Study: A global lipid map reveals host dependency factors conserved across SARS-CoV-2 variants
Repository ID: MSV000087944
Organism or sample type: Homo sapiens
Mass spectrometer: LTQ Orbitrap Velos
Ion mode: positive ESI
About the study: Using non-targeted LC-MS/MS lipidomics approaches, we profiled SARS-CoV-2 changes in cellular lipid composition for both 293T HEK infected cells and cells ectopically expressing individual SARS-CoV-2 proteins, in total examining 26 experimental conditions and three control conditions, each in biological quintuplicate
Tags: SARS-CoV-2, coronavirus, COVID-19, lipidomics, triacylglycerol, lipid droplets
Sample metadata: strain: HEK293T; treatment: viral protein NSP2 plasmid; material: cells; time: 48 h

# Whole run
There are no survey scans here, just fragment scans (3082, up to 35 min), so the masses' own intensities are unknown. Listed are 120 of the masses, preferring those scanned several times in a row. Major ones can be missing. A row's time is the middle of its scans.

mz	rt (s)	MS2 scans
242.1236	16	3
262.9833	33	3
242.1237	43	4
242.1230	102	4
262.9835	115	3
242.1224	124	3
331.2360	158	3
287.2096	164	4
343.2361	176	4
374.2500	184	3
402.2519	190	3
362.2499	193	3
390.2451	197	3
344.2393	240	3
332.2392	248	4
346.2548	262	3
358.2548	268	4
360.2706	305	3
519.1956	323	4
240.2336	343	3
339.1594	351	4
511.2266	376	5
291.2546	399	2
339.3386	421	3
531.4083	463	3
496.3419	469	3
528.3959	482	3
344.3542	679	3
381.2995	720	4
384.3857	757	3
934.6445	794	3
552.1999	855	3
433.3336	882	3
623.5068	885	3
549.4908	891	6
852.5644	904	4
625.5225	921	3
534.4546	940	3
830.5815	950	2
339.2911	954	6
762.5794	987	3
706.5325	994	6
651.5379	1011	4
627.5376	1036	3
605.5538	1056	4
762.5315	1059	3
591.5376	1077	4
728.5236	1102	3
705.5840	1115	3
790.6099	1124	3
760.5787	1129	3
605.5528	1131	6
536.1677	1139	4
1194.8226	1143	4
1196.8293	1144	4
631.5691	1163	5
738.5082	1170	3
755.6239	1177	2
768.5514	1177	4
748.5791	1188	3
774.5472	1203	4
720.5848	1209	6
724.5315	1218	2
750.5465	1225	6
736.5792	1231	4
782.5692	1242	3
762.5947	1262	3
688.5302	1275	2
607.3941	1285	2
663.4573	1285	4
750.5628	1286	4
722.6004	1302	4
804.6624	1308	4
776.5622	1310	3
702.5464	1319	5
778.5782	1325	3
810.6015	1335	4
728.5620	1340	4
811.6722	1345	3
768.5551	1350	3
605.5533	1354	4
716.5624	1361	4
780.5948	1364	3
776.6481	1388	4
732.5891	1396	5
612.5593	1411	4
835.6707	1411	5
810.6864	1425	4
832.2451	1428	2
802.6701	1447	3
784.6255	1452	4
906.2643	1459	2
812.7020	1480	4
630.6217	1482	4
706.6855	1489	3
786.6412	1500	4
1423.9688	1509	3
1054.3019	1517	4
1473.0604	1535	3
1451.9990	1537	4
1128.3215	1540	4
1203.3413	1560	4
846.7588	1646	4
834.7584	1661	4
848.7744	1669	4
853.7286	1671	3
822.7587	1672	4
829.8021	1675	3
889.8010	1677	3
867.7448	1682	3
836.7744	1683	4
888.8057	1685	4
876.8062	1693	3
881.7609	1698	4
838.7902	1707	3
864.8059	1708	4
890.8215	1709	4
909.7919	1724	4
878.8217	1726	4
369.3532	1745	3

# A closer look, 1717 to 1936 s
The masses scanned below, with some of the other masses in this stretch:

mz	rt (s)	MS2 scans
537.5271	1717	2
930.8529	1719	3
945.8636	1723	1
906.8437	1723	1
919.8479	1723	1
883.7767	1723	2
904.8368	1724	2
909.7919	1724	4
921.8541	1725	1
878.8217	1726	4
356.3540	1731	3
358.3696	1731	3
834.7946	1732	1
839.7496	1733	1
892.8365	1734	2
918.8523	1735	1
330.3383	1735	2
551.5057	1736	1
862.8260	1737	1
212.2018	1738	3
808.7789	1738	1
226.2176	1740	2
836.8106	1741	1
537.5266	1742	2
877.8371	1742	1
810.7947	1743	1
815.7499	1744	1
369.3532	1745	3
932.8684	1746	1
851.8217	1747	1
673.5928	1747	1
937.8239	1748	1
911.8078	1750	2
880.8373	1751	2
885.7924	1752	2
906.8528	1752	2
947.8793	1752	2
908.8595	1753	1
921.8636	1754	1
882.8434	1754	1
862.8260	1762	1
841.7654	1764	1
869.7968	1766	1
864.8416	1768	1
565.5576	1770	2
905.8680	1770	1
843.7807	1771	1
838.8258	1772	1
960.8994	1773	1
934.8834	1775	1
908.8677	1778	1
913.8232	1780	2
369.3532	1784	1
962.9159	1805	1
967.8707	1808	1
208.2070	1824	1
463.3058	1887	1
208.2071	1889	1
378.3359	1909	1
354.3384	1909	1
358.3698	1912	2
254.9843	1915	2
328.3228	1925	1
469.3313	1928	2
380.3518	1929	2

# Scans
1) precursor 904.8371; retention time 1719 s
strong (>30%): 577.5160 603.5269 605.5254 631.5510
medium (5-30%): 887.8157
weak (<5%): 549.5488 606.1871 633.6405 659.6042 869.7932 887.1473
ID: The ion is C57H110NO6+.

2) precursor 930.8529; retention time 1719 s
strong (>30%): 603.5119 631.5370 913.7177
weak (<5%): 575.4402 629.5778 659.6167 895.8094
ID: The ion is C59H112NO6+. A better scan would help confirm this. Some main peaks are unassigned, so the spectrum may be mixed.

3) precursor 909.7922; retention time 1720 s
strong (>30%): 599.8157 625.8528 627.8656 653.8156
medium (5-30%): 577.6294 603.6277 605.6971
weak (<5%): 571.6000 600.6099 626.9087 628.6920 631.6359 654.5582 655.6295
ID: The ion is C57H106NaO6+. A better scan would help confirm this. Some main peaks are unassigned, so the spectrum may be mixed.

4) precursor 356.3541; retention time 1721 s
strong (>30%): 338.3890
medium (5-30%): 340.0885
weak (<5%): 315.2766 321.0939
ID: The ion is C22H46NO2+. Some main peaks are unassigned, so the spectrum may be mixed.

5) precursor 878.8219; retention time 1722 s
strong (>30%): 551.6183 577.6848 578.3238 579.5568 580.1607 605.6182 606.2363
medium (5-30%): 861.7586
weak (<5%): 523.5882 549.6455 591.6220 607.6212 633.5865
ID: Tentative composition C55H108NO6+.

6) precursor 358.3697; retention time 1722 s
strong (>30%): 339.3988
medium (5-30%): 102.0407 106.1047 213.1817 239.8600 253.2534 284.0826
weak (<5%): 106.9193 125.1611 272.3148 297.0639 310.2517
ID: Tentative composition C22H48NO2+.

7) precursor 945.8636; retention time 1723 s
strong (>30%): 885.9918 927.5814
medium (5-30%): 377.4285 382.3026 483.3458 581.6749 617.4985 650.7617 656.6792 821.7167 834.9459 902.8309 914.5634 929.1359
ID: Tentative composition C59H113N2O6+. Another ion of the same compound would help confirm this. Some main peaks are unassigned, so the spectrum may be mixed.

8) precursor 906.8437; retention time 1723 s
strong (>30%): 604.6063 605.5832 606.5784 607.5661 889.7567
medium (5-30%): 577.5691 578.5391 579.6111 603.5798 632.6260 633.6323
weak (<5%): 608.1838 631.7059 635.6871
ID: The ion is C57H110NO6+. The selected precursor is its M+2 isotope peak.

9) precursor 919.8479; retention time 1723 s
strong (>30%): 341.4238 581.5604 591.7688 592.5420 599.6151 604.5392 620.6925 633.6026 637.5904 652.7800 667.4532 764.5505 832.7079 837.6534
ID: The ion is C57H111N2O6+. Another ion of the same compound would help confirm this.

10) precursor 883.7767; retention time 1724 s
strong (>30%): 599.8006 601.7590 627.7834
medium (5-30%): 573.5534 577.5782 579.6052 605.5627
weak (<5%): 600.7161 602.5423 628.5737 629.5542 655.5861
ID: The ion is C55H104NaO6+. A better scan would help confirm this. Some main peaks are unassigned, so the spectrum may be mixed.

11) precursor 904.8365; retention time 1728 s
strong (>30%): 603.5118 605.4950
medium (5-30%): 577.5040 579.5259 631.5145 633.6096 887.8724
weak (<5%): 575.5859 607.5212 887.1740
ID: Tentative composition C57H110NO6+. A better scan would help confirm this. Some main peaks are unassigned, so the spectrum may be mixed.

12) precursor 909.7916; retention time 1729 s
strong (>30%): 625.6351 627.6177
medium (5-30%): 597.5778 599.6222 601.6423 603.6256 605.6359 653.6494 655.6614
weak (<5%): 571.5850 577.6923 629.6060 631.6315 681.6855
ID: The ion is C57H106NaO6+. A better scan would help confirm this.

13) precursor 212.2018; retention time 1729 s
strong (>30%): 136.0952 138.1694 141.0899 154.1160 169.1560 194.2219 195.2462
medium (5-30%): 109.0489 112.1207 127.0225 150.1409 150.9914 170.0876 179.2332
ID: Tentative composition C13H26NO+. Some main peaks are unassigned, so the spectrum may be mixed.

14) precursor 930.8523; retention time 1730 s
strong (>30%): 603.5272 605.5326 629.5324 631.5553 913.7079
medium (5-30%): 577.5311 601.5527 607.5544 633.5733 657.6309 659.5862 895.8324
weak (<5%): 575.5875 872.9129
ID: The ion is C59H112NO6+.

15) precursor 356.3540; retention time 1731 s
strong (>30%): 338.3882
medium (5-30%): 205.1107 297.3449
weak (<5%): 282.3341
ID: The ion is C22H46NO2+. Some main peaks are unassigned, so the spectrum may be mixed.

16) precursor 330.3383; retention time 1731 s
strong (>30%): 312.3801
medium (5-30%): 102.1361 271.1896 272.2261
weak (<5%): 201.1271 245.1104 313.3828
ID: Tentative composition C20H44NO2+. Some main peaks are unassigned, so the spectrum may be mixed.

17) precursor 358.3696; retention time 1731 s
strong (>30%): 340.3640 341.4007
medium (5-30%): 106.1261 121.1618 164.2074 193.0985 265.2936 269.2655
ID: Tentative composition C22H48NO2+.

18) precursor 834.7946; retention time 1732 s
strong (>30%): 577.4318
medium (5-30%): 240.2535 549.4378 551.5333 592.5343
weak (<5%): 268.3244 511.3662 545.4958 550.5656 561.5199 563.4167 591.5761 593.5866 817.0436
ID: Tentative composition C53H104NO5+. Some main peaks are unassigned, so the spectrum may be mixed.

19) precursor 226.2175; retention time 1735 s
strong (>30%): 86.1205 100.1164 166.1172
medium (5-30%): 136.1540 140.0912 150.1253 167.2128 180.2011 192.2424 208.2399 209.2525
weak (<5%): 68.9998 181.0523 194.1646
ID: Tentative composition C14H28NO+. A better scan would help confirm this. Some main peaks are unassigned, so the spectrum may be mixed.

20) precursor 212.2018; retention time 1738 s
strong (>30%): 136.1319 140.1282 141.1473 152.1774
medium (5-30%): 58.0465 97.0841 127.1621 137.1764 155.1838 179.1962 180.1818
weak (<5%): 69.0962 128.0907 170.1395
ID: Tentative composition C13H26NO+. Some main peaks are unassigned, so the spectrum may be mixed.

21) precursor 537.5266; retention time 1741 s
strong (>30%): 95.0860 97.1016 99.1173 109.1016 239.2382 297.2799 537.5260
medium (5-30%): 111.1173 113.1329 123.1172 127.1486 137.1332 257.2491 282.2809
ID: Ranked ion formulas (unconfirmed): C35H69O3+ 0.87. Top candidate: [M+H]+ of C35H68O3. If C35H69O3+: assigned ions: 297.2799 C19H37O2+, 257.2491 C16H33O2+, 239.2382 C16H31O+, 137.1332 C10H17+, 127.1486 C9H19+, 123.1172 C9H15+, 113.1329 C8H17+, 111.1173 C8H15+, 109.1016 C8H13+, 99.1173 C7H15+, 97.1016 C7H13+, 95.0860 C7H11+.

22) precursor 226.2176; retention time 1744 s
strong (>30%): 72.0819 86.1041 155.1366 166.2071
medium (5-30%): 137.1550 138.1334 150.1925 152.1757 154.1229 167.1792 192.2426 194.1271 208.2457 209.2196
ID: Tentative composition C14H28NO+. A better scan would help confirm this. Some main peaks are unassigned, so the spectrum may be mixed.

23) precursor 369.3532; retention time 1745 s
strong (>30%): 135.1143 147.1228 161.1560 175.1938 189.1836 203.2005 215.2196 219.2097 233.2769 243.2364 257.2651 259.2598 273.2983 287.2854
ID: The ion is C27H45+. A better scan would help confirm this. Some main peaks are unassigned, so the spectrum may be mixed.

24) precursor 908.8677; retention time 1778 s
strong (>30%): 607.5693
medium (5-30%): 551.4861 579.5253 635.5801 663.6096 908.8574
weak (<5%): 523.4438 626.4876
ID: Level 3: TG 54:0 | C57H110O6 | [M+NH4]+.
Peak formulas, by exact mass: 607.5693: C39H75O4+

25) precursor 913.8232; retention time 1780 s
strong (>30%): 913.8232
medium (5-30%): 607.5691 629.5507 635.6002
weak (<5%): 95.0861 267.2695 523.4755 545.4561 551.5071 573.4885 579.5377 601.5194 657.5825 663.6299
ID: Comes out with scan 24, and the two masses fit one molecule, C57H110O6, as [M+NH4]+ there and [M+Na]+ here. The ion is then C57H110NaO6+.
Peak formulas, by exact mass: 95.0861: C7H11+; 267.2695: C18H35O+; 523.4755: C33H63O4+; 545.4561: C33H62NaO4+; 551.5071: C35H67O4+; 573.4885: C35H66NaO4+; 579.5377: C37H71O4+; 601.5194: C37H70NaO4+; 629.5507: C39H74NaO4+; 657.5825: C41H78NaO4+; 913.8232: C57H110NaO6+ (precursor)

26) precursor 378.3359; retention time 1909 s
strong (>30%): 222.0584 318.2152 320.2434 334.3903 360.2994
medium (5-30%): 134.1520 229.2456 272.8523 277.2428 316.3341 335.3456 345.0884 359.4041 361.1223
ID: The ion is C22H45NNaO2+. Another ion of the same compound would help confirm this. Some main peaks are unassigned, so the spectrum may be mixed.

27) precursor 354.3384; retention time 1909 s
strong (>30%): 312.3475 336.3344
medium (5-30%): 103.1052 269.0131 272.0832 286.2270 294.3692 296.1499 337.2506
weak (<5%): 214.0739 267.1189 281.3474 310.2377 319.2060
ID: Tentative composition C22H44NO2+. A better scan would help confirm this. Some main peaks are unassigned, so the spectrum may be mixed.

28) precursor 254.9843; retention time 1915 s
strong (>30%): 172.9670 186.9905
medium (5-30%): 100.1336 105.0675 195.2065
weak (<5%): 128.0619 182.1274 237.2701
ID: Reads as salt cluster ion (C5H7O6Na4+). A better scan would help confirm this.

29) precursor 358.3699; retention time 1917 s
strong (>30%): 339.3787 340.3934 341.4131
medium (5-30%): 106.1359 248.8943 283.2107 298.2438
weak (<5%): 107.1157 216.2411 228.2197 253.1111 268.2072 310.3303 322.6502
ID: The ion is C22H48NO2+. A better scan would help confirm this.

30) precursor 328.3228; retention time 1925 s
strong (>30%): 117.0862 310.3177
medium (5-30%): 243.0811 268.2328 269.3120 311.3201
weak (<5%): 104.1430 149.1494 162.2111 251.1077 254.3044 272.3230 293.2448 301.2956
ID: Tentative composition C20H42NO2+. Some main peaks are unassigned, so the spectrum may be mixed.

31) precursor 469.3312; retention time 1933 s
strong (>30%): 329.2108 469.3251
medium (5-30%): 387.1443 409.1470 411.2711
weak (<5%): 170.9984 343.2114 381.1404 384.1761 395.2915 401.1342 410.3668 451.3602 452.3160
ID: C28H46NaO4+; most likely C28H46O4 as [M+Na]+. No structure assigned. Likely class: Benzene and substituted derivatives. A better scan would help confirm this.
Peak formulas, by exact mass: 329.2108: C19H30NaO3+

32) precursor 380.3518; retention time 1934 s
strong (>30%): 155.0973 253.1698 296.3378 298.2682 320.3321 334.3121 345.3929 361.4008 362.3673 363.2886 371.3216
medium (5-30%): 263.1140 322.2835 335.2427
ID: The ion is C22H47NNaO2+. Another ion of the same compound would help confirm this.

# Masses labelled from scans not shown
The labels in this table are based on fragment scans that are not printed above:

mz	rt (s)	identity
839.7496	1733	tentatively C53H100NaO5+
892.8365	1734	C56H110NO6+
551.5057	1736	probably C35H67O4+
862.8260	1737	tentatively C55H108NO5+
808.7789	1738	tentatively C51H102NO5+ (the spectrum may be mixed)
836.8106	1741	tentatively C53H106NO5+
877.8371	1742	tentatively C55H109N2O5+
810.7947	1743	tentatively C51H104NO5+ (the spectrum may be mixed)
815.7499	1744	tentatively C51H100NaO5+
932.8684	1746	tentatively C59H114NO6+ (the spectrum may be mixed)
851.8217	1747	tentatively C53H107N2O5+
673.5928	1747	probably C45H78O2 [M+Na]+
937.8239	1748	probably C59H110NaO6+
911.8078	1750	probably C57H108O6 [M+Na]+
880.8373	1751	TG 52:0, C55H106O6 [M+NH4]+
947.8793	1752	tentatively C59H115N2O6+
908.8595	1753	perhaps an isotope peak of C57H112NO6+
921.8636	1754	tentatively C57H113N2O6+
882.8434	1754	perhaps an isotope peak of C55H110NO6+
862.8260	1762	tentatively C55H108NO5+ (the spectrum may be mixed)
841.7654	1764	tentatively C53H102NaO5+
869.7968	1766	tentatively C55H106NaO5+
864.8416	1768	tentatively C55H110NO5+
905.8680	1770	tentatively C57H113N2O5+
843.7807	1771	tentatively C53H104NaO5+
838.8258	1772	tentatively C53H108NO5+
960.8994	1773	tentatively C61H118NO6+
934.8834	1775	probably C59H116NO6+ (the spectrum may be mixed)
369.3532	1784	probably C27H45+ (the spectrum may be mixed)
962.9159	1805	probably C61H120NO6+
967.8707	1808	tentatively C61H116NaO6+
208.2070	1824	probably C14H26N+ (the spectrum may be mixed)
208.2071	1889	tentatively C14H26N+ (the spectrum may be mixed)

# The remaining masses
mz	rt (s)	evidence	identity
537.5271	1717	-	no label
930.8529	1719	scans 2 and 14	probably C59H112NO6+ (the spectrum may be mixed)
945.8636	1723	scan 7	tentatively C59H113N2O6+ (the spectrum may be mixed)
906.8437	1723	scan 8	perhaps an isotope peak of C57H110NO6+
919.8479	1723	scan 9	probably C57H111N2O6+
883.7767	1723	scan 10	probably C55H104NaO6+ (the spectrum may be mixed)
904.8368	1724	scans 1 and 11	probably C57H110NO6+
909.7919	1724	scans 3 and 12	probably C57H106NaO6+ (the spectrum may be mixed)
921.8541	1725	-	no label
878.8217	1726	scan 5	tentatively C55H108NO6+
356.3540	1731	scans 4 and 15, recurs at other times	probably C22H46NO2+ (the spectrum may be mixed) (perhaps background, or a peak's tail)
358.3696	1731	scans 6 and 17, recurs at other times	tentatively C22H48NO2+ (perhaps background, or a peak's tail)
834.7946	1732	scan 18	tentatively C53H104NO5+ (the spectrum may be mixed)
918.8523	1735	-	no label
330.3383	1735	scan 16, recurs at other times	tentatively C20H44NO2+ (the spectrum may be mixed) (perhaps background, or a peak's tail)
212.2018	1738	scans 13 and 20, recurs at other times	tentatively C13H26NO+ (the spectrum may be mixed) (perhaps background, or a peak's tail)
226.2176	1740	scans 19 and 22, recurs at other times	tentatively C14H28NO+ (the spectrum may be mixed) (perhaps background, or a peak's tail)
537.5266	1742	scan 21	no label
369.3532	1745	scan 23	probably C27H45+ (the spectrum may be mixed)
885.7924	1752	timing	probably [M+Na]+ of the molecule that gives 880.8373 (TG 52:0)
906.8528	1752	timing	probably [M+NH4]+ of the molecule that gives 911.8078 (C57H108O6)
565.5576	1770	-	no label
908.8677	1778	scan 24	TG 54:0, C57H110O6 [M+NH4]+
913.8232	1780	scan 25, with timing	probably [M+Na]+ of the molecule that gives 908.8677 (TG 54:0)
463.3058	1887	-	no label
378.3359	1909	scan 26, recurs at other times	probably C22H45NNaO2+ (the spectrum may be mixed) (perhaps background, or a peak's tail)
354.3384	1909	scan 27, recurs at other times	tentatively C22H44NO2+ (the spectrum may be mixed) (perhaps background, or a peak's tail)
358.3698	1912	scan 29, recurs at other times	probably C22H48NO2+ (perhaps background, or a peak's tail)
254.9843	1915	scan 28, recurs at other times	probably a salt cluster ion (perhaps background, or a peak's tail)
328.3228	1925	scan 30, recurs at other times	tentatively C20H42NO2+ (the spectrum may be mixed) (perhaps background, or a peak's tail)
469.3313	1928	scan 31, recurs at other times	probably C28H46O4 [M+Na]+ (perhaps background, or a peak's tail)
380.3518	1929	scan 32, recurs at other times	probably C22H47NNaO2+ (perhaps background, or a peak's tail)

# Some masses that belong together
- At 1750 s, 2 masses probably come from one molecule, C57H108O6: 911.8078 [M+Na]+ and 906.8528 [M+NH4]+.
- At 1751 s, 2 masses probably come from one molecule, TG 52:0 (C55H106O6): 880.8373 [M+NH4]+ and 885.7924 [M+Na]+.
- At 1778 s, 2 masses probably come from one molecule, TG 54:0 (C57H110O6): 908.8677 [M+NH4]+ and 913.8232 [M+Na]+.